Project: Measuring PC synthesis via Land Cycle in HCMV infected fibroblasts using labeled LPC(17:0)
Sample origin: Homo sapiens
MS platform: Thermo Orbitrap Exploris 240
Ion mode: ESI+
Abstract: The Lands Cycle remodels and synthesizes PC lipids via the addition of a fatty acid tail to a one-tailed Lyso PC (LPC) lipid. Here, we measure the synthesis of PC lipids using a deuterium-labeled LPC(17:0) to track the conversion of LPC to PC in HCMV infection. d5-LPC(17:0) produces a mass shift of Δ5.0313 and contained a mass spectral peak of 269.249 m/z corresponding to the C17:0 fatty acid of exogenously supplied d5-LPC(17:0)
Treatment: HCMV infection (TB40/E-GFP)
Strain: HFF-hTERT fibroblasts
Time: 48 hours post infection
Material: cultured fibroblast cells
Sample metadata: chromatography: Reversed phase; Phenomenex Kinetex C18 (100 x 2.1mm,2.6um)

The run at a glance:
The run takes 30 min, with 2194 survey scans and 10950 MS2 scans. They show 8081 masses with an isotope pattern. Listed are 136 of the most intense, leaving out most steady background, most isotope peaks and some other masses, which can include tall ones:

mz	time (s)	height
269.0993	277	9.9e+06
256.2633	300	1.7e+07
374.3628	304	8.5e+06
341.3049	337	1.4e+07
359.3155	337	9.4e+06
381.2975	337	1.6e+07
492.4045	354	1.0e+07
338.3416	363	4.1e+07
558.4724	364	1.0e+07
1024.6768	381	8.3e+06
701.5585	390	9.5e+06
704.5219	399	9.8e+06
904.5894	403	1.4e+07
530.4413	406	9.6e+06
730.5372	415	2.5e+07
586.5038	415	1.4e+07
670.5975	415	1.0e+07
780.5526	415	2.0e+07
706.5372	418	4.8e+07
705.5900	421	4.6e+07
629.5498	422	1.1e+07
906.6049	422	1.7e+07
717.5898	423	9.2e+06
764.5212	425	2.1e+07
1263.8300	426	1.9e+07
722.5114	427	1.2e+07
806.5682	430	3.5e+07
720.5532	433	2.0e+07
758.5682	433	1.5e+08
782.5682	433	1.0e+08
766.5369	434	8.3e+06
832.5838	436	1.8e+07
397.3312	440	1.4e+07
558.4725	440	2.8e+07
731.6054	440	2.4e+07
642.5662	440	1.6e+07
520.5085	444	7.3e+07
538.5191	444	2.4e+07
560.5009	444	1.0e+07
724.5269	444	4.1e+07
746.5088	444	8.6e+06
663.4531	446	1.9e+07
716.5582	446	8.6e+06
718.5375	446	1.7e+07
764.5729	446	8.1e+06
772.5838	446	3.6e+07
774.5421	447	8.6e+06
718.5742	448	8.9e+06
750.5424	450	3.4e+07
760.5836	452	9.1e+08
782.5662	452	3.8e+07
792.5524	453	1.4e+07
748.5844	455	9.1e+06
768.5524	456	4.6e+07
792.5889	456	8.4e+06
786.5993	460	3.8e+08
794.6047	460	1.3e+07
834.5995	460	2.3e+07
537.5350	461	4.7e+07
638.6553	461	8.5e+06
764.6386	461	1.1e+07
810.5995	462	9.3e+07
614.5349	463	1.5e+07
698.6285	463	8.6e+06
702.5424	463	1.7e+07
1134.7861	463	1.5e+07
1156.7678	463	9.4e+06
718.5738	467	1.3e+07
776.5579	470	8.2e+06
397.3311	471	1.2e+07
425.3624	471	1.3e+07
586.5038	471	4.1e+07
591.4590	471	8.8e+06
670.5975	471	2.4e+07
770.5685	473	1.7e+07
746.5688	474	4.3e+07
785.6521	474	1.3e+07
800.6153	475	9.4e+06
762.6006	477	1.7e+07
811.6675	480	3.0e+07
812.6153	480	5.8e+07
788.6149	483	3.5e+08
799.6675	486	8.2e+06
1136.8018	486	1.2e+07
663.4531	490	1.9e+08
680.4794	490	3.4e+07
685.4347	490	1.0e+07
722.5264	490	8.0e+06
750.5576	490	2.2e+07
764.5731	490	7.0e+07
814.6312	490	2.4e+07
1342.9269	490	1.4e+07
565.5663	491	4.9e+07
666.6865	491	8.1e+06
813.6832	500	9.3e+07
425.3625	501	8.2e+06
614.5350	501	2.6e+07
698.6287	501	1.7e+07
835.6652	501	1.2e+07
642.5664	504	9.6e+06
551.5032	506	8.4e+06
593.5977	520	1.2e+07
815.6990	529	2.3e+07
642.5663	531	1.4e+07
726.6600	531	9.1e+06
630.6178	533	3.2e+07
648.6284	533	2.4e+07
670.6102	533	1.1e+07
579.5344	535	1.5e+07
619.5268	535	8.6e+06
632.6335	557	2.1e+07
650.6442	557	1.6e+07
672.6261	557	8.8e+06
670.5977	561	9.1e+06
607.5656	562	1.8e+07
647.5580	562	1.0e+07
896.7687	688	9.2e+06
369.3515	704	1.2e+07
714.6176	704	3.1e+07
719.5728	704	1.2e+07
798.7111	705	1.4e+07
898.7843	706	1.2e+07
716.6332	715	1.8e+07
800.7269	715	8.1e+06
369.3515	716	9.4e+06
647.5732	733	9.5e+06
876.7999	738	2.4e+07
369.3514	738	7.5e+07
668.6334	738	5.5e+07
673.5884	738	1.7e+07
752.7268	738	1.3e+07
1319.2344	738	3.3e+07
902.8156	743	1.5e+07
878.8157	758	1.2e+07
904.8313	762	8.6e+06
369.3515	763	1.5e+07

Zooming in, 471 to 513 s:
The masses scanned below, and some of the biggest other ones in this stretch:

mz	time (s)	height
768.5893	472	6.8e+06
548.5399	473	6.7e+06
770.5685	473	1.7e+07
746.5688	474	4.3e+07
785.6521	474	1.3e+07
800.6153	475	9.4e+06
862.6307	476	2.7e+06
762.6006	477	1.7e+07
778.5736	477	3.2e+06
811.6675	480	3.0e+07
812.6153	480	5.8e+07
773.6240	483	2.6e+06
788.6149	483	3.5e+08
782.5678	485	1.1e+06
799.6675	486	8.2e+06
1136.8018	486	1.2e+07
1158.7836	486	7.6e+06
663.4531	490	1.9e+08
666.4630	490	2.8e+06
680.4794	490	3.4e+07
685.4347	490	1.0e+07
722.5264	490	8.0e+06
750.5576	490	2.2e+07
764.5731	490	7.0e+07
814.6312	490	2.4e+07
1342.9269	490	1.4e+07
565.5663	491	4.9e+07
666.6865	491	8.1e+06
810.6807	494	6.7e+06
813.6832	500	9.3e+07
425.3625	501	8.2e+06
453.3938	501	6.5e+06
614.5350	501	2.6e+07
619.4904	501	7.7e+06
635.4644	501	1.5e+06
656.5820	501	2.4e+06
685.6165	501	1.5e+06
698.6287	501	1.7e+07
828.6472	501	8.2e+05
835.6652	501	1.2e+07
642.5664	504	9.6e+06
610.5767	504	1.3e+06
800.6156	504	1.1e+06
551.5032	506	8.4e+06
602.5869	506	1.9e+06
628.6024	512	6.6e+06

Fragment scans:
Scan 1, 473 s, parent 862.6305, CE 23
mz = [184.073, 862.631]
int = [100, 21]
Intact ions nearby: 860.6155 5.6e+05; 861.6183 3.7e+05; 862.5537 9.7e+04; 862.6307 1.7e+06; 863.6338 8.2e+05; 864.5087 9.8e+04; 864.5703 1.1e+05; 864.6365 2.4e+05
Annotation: Lipid PC 42:6 (C50H88NO8P, [M+H]+); chains and positions are not fixed.
Assigned peaks: 862.631 C50H89NO8P+ precursor; 184.073 C5H15NO4P+

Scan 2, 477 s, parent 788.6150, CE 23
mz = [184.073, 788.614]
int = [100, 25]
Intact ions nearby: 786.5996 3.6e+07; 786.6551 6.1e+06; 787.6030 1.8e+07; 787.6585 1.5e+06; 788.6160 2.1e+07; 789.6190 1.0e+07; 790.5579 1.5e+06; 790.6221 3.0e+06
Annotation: Lipid PC 36:1 (C44H86NO8P, [M+H]+); chains and positions are not fixed.
Assigned peaks: 788.614 C44H87NO8P+ precursor; 184.073 C5H15NO4P+

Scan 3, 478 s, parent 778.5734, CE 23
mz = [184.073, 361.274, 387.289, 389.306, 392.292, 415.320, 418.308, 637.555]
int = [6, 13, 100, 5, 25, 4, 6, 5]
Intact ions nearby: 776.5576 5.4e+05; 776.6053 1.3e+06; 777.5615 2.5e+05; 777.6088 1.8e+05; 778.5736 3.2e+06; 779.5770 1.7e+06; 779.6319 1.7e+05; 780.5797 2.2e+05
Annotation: Composition C45H81NO7P+; not identified further. Likely class: Glycerophospholipids.
Assigned peaks: 637.555 C43H73O3+; 418.308 C22H45NO4P+; 392.292 C20H43NO4P+; 389.306 C25H41O3+; 387.289 C25H39O3+; 361.274 C23H37O3+; 184.073 C5H15NO4P+

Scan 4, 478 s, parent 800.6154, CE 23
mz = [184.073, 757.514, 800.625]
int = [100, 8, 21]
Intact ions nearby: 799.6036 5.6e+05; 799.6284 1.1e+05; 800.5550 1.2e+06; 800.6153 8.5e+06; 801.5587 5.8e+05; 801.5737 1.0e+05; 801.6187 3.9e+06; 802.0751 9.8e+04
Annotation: Ion C45H87NO8P+, likely [M+H]+ of C45H86NO8P; structure open. Likely class: Glycerophospholipids.
Assigned peaks: 800.625 C45H87NO8P+ precursor; 184.073 C5H15NO4P+

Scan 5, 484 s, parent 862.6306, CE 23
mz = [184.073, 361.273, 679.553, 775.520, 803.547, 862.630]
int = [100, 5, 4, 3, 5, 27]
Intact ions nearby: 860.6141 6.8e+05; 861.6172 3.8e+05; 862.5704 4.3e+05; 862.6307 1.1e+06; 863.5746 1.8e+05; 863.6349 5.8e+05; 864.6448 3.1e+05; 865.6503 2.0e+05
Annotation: Fragments are those of a phosphatidylcholine. Mass fits PC 42:6, C50H88NO8P, as [M+H]+. Only the total of carbons and double bonds is known.
Assigned peaks: 862.630 C50H89NO8P+ precursor; 361.273 C23H37O3+; 184.073 C5H15NO4P+

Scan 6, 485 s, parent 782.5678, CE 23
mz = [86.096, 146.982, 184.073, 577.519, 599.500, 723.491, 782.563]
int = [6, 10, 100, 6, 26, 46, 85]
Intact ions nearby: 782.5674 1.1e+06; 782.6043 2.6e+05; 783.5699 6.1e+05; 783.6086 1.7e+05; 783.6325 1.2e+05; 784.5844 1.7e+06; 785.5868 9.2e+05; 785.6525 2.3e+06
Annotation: Composition C42H82NNaO8P+; not identified further. Likely class: Glycerophospholipids.
Assigned peaks: 782.563 C42H82NNaO8P+ precursor; 723.491 C39H73NaO8P+ (C3H9N lost); 599.500 C37H68NaO4+; 577.519 C37H69O4+; 146.982 C2H5NaO4P+; 86.096 C5H12N+

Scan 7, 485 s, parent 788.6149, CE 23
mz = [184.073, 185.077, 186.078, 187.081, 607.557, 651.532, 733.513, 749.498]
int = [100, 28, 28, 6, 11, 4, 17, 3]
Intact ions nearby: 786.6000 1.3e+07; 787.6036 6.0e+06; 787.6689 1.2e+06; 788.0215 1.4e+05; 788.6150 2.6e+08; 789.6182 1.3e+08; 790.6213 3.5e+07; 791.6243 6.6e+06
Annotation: Lipid: PC 36:1 (C44H86NO8P, [M+H]+).
Assigned peaks: 651.532 C36H76O7P+; 184.073 C5H15NO4P+

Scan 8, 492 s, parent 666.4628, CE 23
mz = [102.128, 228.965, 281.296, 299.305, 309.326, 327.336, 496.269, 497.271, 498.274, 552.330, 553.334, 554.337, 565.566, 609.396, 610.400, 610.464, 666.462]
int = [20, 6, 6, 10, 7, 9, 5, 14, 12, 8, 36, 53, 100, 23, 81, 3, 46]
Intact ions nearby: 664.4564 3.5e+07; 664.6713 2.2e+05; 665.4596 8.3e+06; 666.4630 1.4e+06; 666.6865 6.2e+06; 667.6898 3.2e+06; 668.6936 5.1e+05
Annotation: Precursor loses C4H8 to 610.400. No formula scored well. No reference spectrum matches. The spectrum may be mixed.

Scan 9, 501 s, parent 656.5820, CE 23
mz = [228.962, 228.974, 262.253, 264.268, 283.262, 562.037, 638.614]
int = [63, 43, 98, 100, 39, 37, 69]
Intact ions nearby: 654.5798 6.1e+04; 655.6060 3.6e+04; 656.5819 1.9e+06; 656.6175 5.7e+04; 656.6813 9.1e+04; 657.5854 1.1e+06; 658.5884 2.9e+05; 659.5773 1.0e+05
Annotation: Tentative composition C39H78NO6+. A better scan would help confirm this.
Assigned peaks: 283.262 C18H35O2+; 264.268 C18H34N+; 262.253 C18H32N+

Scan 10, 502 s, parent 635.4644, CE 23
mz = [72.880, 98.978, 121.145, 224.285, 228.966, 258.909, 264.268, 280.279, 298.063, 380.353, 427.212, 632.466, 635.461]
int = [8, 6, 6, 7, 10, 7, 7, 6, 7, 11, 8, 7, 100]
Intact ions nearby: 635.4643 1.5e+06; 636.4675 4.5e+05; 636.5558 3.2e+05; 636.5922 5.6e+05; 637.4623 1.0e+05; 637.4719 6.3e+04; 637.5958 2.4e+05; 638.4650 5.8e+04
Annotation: Composition C36H68KO6+; not identified further. This ion alone may not settle the call.

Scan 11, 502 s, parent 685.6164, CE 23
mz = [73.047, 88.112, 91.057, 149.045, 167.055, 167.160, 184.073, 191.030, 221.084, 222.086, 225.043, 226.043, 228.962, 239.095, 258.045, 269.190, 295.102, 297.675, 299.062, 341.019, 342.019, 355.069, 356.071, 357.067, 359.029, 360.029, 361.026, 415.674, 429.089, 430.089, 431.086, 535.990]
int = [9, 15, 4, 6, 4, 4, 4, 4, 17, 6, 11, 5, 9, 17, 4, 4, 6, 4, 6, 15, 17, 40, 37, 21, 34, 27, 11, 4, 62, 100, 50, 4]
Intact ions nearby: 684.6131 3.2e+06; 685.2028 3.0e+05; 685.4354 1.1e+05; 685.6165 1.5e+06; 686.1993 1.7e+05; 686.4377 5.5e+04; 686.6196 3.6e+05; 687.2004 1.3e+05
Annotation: No formula scored well. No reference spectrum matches.

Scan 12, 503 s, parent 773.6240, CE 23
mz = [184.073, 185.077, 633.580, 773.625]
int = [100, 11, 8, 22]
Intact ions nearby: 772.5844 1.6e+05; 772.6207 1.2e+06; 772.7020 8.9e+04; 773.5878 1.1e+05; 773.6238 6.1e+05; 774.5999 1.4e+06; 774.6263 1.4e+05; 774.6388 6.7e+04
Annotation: Probably PC O-36:2, C44H86NO7P, as [M+H]+. The selected precursor is its M+1 isotope peak.

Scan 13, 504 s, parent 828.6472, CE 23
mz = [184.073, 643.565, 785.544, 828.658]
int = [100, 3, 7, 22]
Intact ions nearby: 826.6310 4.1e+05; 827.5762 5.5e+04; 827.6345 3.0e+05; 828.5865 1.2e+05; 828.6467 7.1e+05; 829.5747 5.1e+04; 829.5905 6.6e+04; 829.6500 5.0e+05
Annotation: Composition C47H91NO8P+; not identified further. Likely class: Glycerophospholipids.
Assigned peaks: 184.073 C5H15NO4P+

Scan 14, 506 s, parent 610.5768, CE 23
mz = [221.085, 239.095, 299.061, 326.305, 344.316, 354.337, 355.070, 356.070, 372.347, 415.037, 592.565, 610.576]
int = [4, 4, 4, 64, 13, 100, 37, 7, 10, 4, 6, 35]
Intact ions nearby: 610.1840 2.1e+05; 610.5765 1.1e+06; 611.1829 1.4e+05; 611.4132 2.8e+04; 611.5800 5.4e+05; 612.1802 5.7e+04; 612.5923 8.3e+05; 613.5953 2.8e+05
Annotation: Ion C38H76NO4+, likely [M+H]+ of C38H75NO4; structure open. Likely class: Fatty Acyls.
Assigned peaks: 610.576 C38H76NO4+ precursor; 592.565 C38H74NO3+ (H2O lost); 372.347 C22H46NO3+; 354.337 C22H44NO2+; 344.316 C20H42NO3+; 326.305 C20H40NO2+

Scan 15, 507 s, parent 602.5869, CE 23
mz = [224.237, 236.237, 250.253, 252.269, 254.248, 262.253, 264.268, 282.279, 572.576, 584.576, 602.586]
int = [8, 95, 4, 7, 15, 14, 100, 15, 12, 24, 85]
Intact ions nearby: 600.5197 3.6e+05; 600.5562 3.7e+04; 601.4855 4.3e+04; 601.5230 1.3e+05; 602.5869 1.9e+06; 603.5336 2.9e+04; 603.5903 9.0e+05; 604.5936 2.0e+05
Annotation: Composition C40H76NO2+; not identified further. Likely class: Sphingolipids.
Assigned peaks: 602.586 C40H76NO2+ precursor; 584.576 C40H74NO+ (H2O lost); 572.576 C39H74NO+ (CH2O lost); 282.279 C18H36NO+; 264.268 C18H34N+; 262.253 C18H32N+; 254.248 C16H32NO+; 252.269 C17H34N+; 236.237 C16H30N+; 224.237 C15H30N+

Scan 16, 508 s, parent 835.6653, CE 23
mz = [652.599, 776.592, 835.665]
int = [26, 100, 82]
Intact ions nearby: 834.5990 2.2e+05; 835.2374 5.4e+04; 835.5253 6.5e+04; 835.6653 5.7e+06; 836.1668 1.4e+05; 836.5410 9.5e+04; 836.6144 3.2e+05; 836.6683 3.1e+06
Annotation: Lipid SM 42:2;O2 (C47H93N2O6P, [M+Na]+); chains and positions are not fixed.
Assigned peaks: 835.665 C47H93N2NaO6P+ precursor; 776.592 C44H84NNaO6P+ (C3H9N lost); 652.599 C42H79NNaO2+

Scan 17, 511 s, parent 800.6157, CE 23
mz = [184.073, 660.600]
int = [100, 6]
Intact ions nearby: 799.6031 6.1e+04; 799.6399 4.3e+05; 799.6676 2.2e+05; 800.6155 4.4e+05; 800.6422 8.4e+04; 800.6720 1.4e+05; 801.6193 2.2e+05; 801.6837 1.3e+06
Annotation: Ion C45H87NO8P+, likely [M+H]+ of C45H86NO8P; structure open.
Assigned peaks: 184.073 C5H15NO4P+

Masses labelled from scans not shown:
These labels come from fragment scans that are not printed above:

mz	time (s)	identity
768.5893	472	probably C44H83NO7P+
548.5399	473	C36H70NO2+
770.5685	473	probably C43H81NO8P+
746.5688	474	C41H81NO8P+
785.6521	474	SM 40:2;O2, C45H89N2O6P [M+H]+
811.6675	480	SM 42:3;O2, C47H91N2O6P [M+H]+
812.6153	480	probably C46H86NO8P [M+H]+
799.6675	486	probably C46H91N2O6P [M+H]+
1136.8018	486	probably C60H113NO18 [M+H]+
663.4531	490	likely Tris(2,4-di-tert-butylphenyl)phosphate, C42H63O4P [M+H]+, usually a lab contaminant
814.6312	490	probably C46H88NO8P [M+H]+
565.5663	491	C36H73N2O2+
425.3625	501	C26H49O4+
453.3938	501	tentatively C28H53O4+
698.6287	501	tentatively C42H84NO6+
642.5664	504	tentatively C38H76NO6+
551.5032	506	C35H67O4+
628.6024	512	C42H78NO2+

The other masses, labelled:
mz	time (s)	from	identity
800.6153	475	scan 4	probably C45H86NO8P [M+H]+
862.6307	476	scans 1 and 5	PC 42:6, C50H88NO8P [M+H]+
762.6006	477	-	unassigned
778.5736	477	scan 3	C45H81NO7P+
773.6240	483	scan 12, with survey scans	probably an isotope peak of 772.6210
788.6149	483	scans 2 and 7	PC 36:1, C44H86NO8P [M+H]+
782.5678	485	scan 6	C42H82NNaO8P+
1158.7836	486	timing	probably [M+Na]+ of the molecule that gives 1136.8018 (C60H113NO18)
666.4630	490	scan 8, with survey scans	probably an isotope peak of 663.4531
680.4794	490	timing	probably [M+NH4]+ of the molecule that gives 663.4531 (likely Tris(2,4-di-tert-butylphenyl)phosphate), usually a lab contaminant
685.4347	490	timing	probably [M+Na]+ of the molecule that gives 663.4531 (likely Tris(2,4-di-tert-butylphenyl)phosphate), usually a lab contaminant
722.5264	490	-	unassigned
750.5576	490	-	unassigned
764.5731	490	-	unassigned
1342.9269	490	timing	probably [2M+NH4]+ of the molecule that gives 663.4531 (likely Tris(2,4-di-tert-butylphenyl)phosphate), usually a lab contaminant
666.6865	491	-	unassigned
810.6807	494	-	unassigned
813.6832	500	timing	probably [M+H]+ of the molecule that gives 835.6652 (SM 42:2;O2)
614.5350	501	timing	probably [M+NH4]+ of the molecule that gives 635.4644 (C36H68O6)
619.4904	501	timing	probably [M+Na]+ of the molecule that gives 635.4644 (C36H68O6)
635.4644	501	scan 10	probably C36H68KO6+, which with 619.4904 and 614.5350 fits [M+K]+ of C36H68O6
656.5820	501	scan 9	tentatively C39H78NO6+
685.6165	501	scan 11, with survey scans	probably an isotope peak of 684.6131
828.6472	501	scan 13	C47H91NO8P+
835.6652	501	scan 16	SM 42:2;O2, C47H93N2O6P [M+Na]+
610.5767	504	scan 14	probably C38H75NO4 [M+H]+
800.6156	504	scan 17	probably C45H86NO8P [M+H]+
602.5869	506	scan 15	C40H76NO2+

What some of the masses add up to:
- At 486 s, 2 masses probably come from one molecule, C60H113NO18: 1136.8018 [M+H]+ and 1158.7836 [M+Na]+.
- At 490 s, 4 masses probably come from one molecule, likely Tris(2,4-di-tert-butylphenyl)phosphate (C42H63O4P), usually a lab contaminant: 663.4531 [M+H]+, 685.4347 [M+Na]+, 680.4794 [M+NH4]+ and 1342.9269 [2M+NH4]+.
- At 501 s, 2 masses probably come from one molecule, SM 42:2;O2 (C47H93N2O6P): 835.6652 [M+Na]+ and 813.6832 [M+H]+.
- At 501 s, 3 masses probably come from one molecule, C36H68O6: 635.4644 [M+K]+, 619.4904 [M+Na]+ and 614.5350 [M+NH4]+.